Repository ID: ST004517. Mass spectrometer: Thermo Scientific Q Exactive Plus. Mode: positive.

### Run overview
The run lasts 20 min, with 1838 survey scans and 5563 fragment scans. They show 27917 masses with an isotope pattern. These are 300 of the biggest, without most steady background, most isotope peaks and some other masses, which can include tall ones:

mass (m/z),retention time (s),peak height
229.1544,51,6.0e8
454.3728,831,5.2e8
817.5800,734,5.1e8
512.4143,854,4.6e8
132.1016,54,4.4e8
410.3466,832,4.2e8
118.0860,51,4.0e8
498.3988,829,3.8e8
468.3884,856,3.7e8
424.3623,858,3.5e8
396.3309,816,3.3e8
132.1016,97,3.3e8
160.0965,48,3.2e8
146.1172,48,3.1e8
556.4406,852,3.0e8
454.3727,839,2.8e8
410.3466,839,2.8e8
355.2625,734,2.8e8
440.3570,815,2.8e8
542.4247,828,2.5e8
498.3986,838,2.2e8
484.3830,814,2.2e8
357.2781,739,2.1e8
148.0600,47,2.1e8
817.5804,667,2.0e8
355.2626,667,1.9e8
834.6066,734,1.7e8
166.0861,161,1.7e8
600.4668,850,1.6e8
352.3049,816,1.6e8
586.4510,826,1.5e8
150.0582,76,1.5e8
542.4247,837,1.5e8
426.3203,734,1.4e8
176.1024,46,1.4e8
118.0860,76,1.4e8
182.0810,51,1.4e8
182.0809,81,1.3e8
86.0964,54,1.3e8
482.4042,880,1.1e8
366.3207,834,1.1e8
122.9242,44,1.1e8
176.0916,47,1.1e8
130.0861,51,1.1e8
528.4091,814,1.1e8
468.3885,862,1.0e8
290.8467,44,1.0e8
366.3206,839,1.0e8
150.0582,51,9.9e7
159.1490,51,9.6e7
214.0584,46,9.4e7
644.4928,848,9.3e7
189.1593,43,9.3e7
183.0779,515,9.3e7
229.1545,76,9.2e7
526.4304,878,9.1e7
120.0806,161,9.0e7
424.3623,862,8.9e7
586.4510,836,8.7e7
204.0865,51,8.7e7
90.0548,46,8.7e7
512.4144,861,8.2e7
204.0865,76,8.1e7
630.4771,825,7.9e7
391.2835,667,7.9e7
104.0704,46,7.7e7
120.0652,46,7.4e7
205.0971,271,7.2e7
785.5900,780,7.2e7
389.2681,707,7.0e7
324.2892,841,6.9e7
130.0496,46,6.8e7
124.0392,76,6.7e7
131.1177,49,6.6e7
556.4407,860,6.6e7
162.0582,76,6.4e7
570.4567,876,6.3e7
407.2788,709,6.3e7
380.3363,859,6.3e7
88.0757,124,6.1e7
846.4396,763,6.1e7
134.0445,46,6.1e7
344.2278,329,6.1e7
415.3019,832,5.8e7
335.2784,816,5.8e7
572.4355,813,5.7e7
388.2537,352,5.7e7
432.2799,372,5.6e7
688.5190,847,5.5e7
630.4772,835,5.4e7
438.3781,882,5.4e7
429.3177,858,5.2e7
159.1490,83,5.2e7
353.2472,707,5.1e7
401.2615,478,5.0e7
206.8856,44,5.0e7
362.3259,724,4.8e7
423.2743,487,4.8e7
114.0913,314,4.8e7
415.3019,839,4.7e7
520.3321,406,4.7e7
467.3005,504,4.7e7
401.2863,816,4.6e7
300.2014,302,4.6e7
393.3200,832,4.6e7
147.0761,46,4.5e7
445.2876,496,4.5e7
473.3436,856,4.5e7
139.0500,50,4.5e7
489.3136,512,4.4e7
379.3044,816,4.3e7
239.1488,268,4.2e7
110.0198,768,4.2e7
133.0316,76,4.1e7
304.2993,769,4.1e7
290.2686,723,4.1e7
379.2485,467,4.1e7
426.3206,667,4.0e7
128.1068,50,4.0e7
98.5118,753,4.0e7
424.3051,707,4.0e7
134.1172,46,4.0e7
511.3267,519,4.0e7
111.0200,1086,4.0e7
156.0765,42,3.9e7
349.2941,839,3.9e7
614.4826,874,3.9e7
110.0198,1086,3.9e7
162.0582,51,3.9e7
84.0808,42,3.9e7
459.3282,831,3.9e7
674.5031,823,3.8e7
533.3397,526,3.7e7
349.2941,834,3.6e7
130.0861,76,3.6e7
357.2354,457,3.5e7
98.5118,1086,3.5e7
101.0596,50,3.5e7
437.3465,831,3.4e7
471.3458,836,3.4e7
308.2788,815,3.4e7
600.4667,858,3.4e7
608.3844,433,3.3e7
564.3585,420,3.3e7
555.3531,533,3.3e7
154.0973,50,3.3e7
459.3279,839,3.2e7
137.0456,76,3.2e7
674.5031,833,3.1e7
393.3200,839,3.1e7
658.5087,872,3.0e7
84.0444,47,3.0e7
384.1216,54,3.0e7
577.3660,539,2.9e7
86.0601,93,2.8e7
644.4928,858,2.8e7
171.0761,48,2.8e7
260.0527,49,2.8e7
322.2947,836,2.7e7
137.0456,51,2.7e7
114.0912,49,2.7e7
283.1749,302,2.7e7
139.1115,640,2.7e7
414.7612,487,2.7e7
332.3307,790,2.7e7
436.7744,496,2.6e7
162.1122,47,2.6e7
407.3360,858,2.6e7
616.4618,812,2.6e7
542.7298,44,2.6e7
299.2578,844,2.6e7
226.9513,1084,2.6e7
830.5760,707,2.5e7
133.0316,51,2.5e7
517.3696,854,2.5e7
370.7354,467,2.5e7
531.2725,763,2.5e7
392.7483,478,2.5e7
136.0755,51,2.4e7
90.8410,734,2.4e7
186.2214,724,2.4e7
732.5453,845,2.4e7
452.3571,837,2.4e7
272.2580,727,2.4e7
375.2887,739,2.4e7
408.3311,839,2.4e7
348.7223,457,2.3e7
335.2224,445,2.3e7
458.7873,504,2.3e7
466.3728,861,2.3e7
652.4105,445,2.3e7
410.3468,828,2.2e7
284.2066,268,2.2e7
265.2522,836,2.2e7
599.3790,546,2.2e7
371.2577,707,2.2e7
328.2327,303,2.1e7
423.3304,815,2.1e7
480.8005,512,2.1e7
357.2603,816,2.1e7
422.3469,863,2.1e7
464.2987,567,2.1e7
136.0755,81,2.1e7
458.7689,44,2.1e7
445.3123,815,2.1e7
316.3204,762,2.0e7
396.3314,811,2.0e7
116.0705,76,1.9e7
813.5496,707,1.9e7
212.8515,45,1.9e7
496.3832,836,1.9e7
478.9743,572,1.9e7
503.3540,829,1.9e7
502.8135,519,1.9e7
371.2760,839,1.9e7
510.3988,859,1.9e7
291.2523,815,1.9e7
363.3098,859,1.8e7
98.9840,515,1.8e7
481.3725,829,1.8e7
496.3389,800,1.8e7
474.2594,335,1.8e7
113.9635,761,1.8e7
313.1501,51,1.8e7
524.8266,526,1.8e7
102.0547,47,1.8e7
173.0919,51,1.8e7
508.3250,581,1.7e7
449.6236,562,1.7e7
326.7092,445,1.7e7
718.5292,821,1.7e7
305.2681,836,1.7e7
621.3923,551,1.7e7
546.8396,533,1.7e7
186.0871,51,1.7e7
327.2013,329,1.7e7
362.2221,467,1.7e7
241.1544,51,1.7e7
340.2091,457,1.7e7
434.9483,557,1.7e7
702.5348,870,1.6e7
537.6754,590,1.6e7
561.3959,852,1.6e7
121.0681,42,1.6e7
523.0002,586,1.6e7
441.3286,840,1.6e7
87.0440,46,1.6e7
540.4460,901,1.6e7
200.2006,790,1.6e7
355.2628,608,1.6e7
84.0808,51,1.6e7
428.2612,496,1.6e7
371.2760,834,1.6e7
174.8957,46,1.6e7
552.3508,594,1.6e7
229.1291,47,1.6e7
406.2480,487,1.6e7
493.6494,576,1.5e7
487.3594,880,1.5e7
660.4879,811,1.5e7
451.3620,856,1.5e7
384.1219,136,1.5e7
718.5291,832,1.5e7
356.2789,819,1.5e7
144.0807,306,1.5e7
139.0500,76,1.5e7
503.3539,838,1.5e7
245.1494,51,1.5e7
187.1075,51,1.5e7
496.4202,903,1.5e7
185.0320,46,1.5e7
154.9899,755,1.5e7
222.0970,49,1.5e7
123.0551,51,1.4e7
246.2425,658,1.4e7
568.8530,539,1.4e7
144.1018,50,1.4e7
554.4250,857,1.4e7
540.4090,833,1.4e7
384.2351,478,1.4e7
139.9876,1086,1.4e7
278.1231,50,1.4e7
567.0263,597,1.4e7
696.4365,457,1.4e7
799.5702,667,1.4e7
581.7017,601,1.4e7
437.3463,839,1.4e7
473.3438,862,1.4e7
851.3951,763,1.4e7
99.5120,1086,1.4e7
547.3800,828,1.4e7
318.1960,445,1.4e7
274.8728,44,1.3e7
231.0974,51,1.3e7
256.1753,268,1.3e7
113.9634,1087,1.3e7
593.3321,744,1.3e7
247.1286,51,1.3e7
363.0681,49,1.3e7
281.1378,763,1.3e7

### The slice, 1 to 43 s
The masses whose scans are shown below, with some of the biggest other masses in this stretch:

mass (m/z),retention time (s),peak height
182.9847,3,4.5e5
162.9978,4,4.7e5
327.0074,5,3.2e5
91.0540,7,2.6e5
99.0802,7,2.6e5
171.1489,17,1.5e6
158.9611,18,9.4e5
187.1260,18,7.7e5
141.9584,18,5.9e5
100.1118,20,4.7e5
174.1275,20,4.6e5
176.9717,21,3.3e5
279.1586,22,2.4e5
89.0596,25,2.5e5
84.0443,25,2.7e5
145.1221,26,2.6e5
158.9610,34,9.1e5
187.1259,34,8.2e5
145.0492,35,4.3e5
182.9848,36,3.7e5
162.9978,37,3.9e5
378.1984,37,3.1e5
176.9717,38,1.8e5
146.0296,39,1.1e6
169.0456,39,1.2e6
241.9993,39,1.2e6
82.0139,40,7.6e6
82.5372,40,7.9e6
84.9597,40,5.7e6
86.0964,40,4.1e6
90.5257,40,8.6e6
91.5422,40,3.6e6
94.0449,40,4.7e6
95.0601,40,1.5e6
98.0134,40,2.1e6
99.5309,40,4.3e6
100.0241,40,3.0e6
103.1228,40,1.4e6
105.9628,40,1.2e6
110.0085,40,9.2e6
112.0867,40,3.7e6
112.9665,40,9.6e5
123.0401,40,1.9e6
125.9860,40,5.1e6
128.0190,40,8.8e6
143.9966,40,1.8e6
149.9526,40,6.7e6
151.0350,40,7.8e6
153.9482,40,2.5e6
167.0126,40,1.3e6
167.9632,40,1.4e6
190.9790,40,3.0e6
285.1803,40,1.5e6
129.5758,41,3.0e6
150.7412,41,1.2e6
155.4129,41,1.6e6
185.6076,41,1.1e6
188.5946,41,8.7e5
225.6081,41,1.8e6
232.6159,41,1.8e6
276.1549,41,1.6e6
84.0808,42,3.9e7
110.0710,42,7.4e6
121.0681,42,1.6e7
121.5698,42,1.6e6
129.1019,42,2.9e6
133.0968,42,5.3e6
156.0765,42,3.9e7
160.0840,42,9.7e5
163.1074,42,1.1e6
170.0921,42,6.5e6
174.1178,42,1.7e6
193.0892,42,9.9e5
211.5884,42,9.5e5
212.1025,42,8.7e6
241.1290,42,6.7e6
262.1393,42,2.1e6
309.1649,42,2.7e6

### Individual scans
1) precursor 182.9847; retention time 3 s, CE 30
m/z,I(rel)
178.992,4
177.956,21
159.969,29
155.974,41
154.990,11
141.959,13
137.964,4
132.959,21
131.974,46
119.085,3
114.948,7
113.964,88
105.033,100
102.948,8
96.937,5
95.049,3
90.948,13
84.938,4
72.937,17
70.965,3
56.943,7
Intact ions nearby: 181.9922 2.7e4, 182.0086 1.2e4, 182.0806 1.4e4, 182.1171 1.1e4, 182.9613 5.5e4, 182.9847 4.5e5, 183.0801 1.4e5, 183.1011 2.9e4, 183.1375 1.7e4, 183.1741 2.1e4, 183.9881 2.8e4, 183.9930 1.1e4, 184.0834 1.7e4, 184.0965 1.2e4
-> Reads as inorganic or metal-containing ion. (p = 0.80)

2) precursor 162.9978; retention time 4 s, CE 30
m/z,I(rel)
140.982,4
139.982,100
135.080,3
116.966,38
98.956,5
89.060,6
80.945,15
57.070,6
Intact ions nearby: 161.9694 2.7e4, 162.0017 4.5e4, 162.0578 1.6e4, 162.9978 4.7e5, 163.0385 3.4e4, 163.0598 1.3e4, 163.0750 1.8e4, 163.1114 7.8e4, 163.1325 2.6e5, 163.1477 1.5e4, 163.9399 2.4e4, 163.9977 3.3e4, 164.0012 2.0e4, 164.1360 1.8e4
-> Reads as inorganic or metal-containing ion. (p = 0.80)

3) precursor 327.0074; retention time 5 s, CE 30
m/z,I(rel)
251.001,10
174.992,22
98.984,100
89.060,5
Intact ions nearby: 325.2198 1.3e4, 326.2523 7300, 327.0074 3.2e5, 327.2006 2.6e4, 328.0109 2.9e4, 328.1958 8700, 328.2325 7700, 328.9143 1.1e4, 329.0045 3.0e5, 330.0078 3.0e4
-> Best ion formula, uncertain: C9H19Cl3O4P+. (p = 0.80).
Chance of each structure for C9H18Cl3O4P [M+H]+: Tris(2-chloropropyl) phosphate, CC(Cl)COP(=O)(OCC(C)Cl)OCC(C)Cl 19% | Tris(1-chloro-2-propyl)phosphate, CC(CCl)OP(=O)(OC(C)CCl)OC(C)CCl 17% | bis(1-chloropropan-2-yl) 2-chloropropyl phosphate, CC(Cl)COP(=O)(OC(C)CCl)OC(C)CCl 6% | 1-chloropropan-2-yl bis(2-chloropropyl) phosphate, CC(Cl)COP(=O)(OCC(C)Cl)OC(C)CCl 4% | Tris(3-chloropropyl) phosphate, O=P(OCCCCl)(OCCCCl)OCCCCl 4% | something else 50%

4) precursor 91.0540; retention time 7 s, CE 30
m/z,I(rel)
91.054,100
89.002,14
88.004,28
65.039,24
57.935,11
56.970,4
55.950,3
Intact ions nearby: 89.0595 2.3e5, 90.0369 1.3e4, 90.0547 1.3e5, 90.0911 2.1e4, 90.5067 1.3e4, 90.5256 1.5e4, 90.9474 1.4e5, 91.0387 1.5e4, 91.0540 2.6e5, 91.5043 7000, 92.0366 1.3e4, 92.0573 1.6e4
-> Best ion formula, uncertain: C7H7+.

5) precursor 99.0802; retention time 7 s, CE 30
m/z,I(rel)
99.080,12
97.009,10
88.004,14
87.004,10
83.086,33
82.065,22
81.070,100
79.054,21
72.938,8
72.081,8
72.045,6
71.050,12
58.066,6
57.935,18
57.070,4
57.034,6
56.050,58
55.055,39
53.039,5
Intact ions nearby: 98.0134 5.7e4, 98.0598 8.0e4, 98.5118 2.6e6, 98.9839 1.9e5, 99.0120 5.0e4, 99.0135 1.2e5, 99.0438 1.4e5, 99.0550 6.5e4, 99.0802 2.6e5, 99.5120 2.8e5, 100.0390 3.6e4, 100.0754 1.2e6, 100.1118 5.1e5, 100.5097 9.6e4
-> C6H11O+; most likely C6H10O as [M+H]+. No structure assigned. The spectrum may be mixed.

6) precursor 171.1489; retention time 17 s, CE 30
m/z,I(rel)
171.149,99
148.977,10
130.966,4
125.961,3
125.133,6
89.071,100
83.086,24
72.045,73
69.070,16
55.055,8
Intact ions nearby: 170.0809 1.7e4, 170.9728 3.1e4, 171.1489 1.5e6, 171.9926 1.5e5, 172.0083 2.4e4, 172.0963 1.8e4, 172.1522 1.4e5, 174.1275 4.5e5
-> C9H19N2O+; most likely C9H18N2O as [M+H]+. No structure assigned. (p = 0.89).
Assigned peaks: 171.149 precursor | 89.071 C3H9N2O+ (C6H10 lost) | 83.086 C6H11+ (C3H8N2O lost) | 72.045 C3H6NO+ (C6H13N lost) | 69.070 C5H9+ (C4H10N2O lost) | 55.055 C4H7+ (C5H12N2O lost)
Chance of each structure for C9H18N2O [M+H]+: 3-Cyclohexyl-1,1-dimethylurea, CN(C)C(=O)NC1CCCCC1 28% | something else 72%

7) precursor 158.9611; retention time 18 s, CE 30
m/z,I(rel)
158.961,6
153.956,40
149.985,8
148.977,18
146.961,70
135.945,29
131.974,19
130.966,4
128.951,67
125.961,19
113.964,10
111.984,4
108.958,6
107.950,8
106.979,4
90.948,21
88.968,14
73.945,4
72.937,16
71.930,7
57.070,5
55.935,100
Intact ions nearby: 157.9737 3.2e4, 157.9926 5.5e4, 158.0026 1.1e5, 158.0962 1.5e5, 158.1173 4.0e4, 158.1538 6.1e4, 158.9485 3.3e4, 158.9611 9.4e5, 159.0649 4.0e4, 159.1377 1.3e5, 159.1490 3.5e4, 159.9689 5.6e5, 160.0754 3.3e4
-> Reads as inorganic or metal-containing ion. (p = 0.80)

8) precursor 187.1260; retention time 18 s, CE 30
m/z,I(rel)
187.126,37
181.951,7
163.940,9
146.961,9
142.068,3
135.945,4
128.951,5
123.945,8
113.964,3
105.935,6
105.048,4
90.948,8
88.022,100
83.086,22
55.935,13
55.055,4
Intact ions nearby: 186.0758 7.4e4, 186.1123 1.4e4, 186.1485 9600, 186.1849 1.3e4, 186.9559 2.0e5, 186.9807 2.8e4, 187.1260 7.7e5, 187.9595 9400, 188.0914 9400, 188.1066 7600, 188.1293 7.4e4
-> [M+H]+ of C9H18N2S; a weak lead is 3-cyclohexyl-1,1-dimethylthiourea, CN(C)C(=S)NC1CCCCC1 or something close to it. (p = 0.52).
Assigned peaks: 187.126 precursor | 88.022 C3H6NS+ (C6H13N lost) | 83.086 C6H11+ (C3H8N2S lost) | 55.055 C4H7+ (C5H12N2S lost)
Chance of each structure for C9H18N2S [M+H]+: 3-cyclohexyl-1,1-dimethylthiourea, CN(C)C(=S)NC1CCCCC1 35% | something else 65%

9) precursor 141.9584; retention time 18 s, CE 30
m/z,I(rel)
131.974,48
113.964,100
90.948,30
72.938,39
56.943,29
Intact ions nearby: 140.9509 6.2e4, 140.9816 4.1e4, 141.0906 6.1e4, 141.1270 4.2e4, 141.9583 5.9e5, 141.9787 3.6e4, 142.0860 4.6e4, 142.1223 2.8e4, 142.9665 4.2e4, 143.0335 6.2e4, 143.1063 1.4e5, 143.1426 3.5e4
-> Reads as inorganic or metal-containing ion. (p = 0.80)

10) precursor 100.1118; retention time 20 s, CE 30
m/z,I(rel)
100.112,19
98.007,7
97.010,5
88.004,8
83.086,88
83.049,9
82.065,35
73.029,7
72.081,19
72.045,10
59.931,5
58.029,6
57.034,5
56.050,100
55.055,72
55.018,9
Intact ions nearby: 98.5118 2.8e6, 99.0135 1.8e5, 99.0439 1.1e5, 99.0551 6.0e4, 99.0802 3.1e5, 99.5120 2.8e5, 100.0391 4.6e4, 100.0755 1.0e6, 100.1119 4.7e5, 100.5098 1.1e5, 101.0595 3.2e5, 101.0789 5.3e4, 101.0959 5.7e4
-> Best ion formula, uncertain: C6H14N+. The call may need more than this one scan. (p = 0.84) The spectrum may be mixed.
Assigned peaks: 100.112 precursor | 83.086 C6H11+ (NH3 lost) | 72.081 C4H10N+ (C2H4 lost) | 56.050 C3H6N+ (C3H8 lost) | 55.055 C4H7+ (C2H7N lost)
Chance of each structure for C6H13N [M+H]+: Cyclohexylamine, NC1CCCCC1 42% | something else 58%

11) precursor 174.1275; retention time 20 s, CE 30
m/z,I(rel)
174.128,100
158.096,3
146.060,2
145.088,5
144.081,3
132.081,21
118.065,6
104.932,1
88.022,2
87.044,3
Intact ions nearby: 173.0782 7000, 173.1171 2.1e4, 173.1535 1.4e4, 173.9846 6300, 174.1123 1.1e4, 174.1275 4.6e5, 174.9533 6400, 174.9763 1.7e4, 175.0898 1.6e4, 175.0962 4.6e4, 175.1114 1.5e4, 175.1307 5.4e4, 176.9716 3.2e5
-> [M+H]+ of C12H15N; probably 2,2,4-Trimethyl-1,2-dihydroquinoline, CC1=CC(C)(C)Nc2ccccc21 or a near isomer. (p = 0.86).
Assigned peaks: 174.128 precursor | 158.096 C11H12N+ (CH4 lost) | 145.088 C10H11N+• | 144.081 C10H10N+ (C2H6 lost) | 132.081 C9H10N+ (C3H6 lost) | 118.065 C8H8N+ (C4H8 lost)
Chance of each structure for C12H15N [M+H]+: 2,2,4-Trimethyl-1,2-dihydroquinoline, CC1=CC(C)(C)Nc2ccccc21 46% | something else 54%

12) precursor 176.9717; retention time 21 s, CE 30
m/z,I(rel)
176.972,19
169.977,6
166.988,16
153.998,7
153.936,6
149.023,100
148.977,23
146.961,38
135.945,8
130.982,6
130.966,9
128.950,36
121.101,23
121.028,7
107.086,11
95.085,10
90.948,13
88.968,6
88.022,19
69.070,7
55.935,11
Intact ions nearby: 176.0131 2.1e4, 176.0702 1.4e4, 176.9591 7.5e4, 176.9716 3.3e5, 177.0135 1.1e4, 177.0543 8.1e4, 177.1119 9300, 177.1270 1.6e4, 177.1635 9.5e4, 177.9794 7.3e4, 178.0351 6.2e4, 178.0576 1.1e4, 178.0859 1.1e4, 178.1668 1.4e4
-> Reads as inorganic or metal-containing ion. (p = 0.80)

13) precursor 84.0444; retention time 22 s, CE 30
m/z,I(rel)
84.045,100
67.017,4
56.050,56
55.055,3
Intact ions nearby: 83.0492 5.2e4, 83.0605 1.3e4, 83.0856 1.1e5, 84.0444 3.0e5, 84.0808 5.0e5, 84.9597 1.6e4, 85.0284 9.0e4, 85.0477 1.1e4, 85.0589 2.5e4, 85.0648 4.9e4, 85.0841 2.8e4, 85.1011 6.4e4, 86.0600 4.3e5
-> C4H6NO+; most likely C4H5NO as [M+H]+. No structure assigned. (p = 0.84) The spectrum may be mixed.
Assigned peaks: 84.045 precursor | 67.017 C4H3O+ (NH3 lost) | 56.050 C3H6N+ (CO lost)

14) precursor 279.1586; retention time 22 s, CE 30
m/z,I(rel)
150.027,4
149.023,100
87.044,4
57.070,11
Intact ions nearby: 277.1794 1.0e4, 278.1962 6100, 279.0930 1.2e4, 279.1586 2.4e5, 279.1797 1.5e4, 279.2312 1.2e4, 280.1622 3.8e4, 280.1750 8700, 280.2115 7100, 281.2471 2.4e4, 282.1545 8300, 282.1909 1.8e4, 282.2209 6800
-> C16H23O4+; most likely C16H22O4 as [M+H]+. No structure assigned. (p = 1.00). Class: Benzene and substituted derivatives.
Assigned peaks: 149.023 C8H5O3+ (C8H18O lost) | 87.044 C4H7O2+ (C12H16O2 lost) | 57.070 C4H9+

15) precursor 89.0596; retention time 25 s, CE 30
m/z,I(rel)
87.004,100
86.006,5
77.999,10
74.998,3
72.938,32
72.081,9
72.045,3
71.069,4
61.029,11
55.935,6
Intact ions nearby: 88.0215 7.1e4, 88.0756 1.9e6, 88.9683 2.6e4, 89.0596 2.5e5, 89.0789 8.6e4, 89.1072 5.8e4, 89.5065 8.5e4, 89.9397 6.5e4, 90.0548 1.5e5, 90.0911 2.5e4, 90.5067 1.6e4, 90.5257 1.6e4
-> The ion is C4H9O2+. This scan alone may not settle the call. Some main peaks are unassigned, so the spectrum may be mixed. The spectrum may be mixed.

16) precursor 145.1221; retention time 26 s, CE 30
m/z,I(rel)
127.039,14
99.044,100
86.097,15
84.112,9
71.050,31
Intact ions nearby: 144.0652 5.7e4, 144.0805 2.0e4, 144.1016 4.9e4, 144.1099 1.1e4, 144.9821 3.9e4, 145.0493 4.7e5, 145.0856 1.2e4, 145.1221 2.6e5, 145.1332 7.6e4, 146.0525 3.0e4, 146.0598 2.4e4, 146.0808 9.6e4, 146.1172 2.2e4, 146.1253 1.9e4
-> Fragments with one fitting formula: 86.097 C5H12N+, 71.050 C4H7O+. No confident formula. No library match. The spectrum may be mixed.

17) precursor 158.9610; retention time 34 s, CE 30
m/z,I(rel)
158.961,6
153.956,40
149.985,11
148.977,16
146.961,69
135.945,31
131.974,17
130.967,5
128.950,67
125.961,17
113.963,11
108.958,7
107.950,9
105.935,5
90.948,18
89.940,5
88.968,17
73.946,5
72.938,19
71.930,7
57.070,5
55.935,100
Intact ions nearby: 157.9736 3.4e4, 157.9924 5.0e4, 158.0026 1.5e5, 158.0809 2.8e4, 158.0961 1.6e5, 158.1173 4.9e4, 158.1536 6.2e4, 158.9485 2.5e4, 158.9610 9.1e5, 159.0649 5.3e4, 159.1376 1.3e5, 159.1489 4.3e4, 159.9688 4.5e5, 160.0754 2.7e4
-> Reads as inorganic or metal-containing ion. (p = 0.80)

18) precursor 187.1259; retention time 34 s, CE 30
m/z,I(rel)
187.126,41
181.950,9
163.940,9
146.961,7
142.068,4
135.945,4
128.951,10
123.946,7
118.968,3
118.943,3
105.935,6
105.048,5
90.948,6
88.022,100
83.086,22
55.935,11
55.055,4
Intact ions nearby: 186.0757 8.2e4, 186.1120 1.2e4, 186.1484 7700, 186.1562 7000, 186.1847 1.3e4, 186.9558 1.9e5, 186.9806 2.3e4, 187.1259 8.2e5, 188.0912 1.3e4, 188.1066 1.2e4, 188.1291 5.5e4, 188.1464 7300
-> [M+H]+ of C9H18N2S; a weak lead is 3-cyclohexyl-1,1-dimethylthiourea, CN(C)C(=S)NC1CCCCC1 or something close to it. (p = 0.52).
Assigned peaks: 187.126 precursor | 105.048 C3H9N2S+ (C6H10 lost) | 88.022 C3H6NS+ (C6H13N lost) | 83.086 C6H11+ (C3H8N2S lost)
Chance of each structure for C9H18N2S [M+H]+: 3-cyclohexyl-1,1-dimethylthiourea, CN(C)C(=S)NC1CCCCC1 35% | something else 65%

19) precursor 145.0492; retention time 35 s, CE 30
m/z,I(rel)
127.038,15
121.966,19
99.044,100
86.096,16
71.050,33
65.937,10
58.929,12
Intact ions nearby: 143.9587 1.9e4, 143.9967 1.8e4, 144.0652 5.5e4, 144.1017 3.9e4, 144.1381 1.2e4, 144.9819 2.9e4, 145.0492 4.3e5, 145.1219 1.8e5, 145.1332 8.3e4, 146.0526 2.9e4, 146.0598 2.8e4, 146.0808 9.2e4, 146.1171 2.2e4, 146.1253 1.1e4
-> Losses from the precursor: H2O to 127.038, CH2O2 to 99.044, C2H2O3 to 71.050. Fragments with one fitting formula: 99.044 C5H7O2+, 71.050 C4H7O+. No confident formula. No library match.

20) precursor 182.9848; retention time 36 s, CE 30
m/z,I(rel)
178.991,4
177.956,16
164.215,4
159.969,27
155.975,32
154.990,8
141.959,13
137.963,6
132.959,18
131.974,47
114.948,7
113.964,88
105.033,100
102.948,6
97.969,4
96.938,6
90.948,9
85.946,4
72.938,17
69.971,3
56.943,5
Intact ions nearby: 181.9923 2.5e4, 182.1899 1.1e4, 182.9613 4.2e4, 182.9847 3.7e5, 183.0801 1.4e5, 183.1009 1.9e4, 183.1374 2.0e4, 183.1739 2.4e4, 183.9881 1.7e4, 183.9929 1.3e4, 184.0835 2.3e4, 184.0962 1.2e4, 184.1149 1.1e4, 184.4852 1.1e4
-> Reads as inorganic or metal-containing ion. (p = 0.80)

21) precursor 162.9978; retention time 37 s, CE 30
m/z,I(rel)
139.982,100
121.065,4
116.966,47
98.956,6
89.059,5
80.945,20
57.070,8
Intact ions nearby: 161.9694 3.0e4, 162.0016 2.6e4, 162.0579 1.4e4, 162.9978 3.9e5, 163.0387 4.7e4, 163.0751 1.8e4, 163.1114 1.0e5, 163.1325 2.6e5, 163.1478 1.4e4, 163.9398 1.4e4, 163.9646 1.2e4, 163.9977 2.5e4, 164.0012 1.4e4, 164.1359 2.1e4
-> Reads as inorganic or metal-containing ion. (p = 0.80) The spectrum may be mixed.

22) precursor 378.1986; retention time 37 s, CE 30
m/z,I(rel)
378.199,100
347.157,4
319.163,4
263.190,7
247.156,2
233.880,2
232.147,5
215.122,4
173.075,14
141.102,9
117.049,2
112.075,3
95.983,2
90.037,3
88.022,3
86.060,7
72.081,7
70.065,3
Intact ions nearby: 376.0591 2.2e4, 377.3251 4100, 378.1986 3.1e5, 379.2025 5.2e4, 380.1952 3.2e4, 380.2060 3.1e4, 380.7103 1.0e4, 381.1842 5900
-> Losses from the precursor: CH5N to 347.157. Fragments with one fitting formula: 141.102 C7H13N2O+, 112.075 C6H10NO+, 86.060 C4H8NO+, 72.081 C4H10N+, 70.065 C4H8N+. No confident formula. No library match.

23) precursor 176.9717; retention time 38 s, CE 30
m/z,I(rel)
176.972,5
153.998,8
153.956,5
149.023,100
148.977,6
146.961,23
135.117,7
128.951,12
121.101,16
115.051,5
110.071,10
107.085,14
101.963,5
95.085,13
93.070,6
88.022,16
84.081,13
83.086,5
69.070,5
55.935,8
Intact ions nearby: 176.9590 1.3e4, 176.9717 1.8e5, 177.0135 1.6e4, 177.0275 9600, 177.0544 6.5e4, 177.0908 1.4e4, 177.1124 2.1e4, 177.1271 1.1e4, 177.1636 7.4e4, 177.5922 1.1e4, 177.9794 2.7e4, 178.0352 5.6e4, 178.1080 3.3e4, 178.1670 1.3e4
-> Reads as inorganic or metal-containing ion. This scan alone may not settle the call. (p = 0.78) The spectrum may be mixed.

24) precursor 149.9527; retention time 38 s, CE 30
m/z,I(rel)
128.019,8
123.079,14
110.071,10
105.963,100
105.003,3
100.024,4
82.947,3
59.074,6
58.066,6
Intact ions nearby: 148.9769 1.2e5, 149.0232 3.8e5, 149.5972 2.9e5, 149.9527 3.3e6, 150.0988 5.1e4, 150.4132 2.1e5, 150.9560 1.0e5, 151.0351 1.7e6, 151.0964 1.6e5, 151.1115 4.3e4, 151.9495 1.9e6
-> Losses from the precursor: CO2 to 105.963. No confident formula. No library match.

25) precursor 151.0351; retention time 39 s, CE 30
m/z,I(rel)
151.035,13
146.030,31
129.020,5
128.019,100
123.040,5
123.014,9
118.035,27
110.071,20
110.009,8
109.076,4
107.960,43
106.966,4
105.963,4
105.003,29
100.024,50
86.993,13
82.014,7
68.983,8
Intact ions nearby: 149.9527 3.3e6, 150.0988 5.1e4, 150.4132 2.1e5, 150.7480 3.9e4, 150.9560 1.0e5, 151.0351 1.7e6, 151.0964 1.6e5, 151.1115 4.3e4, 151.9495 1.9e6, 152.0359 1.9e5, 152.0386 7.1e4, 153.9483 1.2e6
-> Reads as magnesium adduct ion (MgC5H7N2O2+). (p = 0.81)

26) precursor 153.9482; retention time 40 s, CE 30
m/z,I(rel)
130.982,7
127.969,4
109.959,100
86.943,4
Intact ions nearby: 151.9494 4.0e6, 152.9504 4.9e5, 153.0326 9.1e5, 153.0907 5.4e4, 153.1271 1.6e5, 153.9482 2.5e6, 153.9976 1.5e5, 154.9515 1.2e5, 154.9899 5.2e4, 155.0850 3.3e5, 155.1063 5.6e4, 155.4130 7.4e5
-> Reads as inorganic or metal-containing ion. (p = 0.80)

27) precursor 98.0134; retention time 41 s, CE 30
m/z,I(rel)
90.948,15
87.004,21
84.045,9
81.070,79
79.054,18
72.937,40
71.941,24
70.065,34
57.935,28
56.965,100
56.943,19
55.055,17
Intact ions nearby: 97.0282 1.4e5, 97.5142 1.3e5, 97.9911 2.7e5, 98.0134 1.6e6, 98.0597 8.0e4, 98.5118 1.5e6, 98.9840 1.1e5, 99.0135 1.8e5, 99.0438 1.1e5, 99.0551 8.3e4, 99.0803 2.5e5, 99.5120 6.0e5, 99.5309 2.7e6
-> No confident formula. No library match. The spectrum may be mixed.

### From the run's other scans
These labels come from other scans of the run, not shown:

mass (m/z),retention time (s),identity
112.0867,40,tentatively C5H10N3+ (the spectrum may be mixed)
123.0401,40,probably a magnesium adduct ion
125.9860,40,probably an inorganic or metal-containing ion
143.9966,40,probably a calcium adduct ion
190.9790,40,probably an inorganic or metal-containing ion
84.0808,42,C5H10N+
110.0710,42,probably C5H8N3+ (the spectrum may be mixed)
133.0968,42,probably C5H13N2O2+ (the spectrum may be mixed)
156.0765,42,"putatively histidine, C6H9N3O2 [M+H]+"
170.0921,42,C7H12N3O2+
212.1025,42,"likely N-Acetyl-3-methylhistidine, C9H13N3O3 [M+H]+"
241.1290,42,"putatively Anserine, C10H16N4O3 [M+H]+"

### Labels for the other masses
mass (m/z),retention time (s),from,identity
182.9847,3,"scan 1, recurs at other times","probably an inorganic or metal-containing ion (perhaps background, or a peak's tail)"
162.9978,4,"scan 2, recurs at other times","probably an inorganic or metal-containing ion (perhaps background, or a peak's tail)"
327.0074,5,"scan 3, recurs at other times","tentatively C9H19Cl3O4P+ (perhaps background, or a peak's tail)"
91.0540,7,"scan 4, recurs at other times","tentatively C7H7+ (perhaps background, or a peak's tail)"
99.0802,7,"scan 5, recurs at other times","probably C6H10O [M+H]+ (the spectrum may be mixed) (perhaps background, or a peak's tail)"
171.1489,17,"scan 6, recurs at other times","probably C9H18N2O [M+H]+ (perhaps background, or a peak's tail)"
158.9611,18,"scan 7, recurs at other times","probably an inorganic or metal-containing ion (perhaps background, or a peak's tail)"
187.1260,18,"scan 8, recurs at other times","tentatively 3-cyclohexyl-1,1-dimethylthiourea or an isomer, C9H18N2S [M+H]+ (perhaps background, or a peak's tail)"
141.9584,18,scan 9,probably an inorganic or metal-containing ion
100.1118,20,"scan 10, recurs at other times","tentatively C6H14N+ (the spectrum may be mixed) (perhaps background, or a peak's tail)"
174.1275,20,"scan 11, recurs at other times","likely 2,2,4-Trimethyl-1,2-dihydroquinoline or an isomer, C12H15N [M+H]+, usually a lab contaminant (perhaps background, or a peak's tail)"
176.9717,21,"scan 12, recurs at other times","probably an inorganic or metal-containing ion (perhaps background, or a peak's tail)"
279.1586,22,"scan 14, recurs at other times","probably C16H22O4 [M+H]+ (perhaps background, or a peak's tail)"
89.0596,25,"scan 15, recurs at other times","probably C4H9O2+ (the spectrum may be mixed) (perhaps background, or a peak's tail)"
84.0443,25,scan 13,probably C4H5NO [M+H]+ (the spectrum may be mixed)
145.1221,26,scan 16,unknown
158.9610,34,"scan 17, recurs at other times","probably an inorganic or metal-containing ion (perhaps background, or a peak's tail)"
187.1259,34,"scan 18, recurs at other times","tentatively 3-cyclohexyl-1,1-dimethylthiourea or an isomer, C9H18N2S [M+H]+ (perhaps background, or a peak's tail)"
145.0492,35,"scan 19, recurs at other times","unknown (perhaps background, or a peak's tail)"
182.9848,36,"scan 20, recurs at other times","probably an inorganic or metal-containing ion (perhaps background, or a peak's tail)"
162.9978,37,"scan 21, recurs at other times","probably an inorganic or metal-containing ion (perhaps background, or a peak's tail)"
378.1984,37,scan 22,unknown
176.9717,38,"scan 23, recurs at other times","probably an inorganic or metal-containing ion (perhaps background, or a peak's tail)"
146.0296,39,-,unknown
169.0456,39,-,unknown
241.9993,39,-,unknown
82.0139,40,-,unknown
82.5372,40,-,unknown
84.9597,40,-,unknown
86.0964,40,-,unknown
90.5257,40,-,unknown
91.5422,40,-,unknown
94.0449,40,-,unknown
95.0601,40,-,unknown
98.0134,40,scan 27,unknown
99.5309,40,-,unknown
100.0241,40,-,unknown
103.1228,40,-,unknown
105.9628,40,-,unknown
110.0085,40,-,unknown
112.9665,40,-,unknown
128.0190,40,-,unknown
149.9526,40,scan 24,unknown
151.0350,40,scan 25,probably a magnesium adduct ion
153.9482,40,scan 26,probably an inorganic or metal-containing ion
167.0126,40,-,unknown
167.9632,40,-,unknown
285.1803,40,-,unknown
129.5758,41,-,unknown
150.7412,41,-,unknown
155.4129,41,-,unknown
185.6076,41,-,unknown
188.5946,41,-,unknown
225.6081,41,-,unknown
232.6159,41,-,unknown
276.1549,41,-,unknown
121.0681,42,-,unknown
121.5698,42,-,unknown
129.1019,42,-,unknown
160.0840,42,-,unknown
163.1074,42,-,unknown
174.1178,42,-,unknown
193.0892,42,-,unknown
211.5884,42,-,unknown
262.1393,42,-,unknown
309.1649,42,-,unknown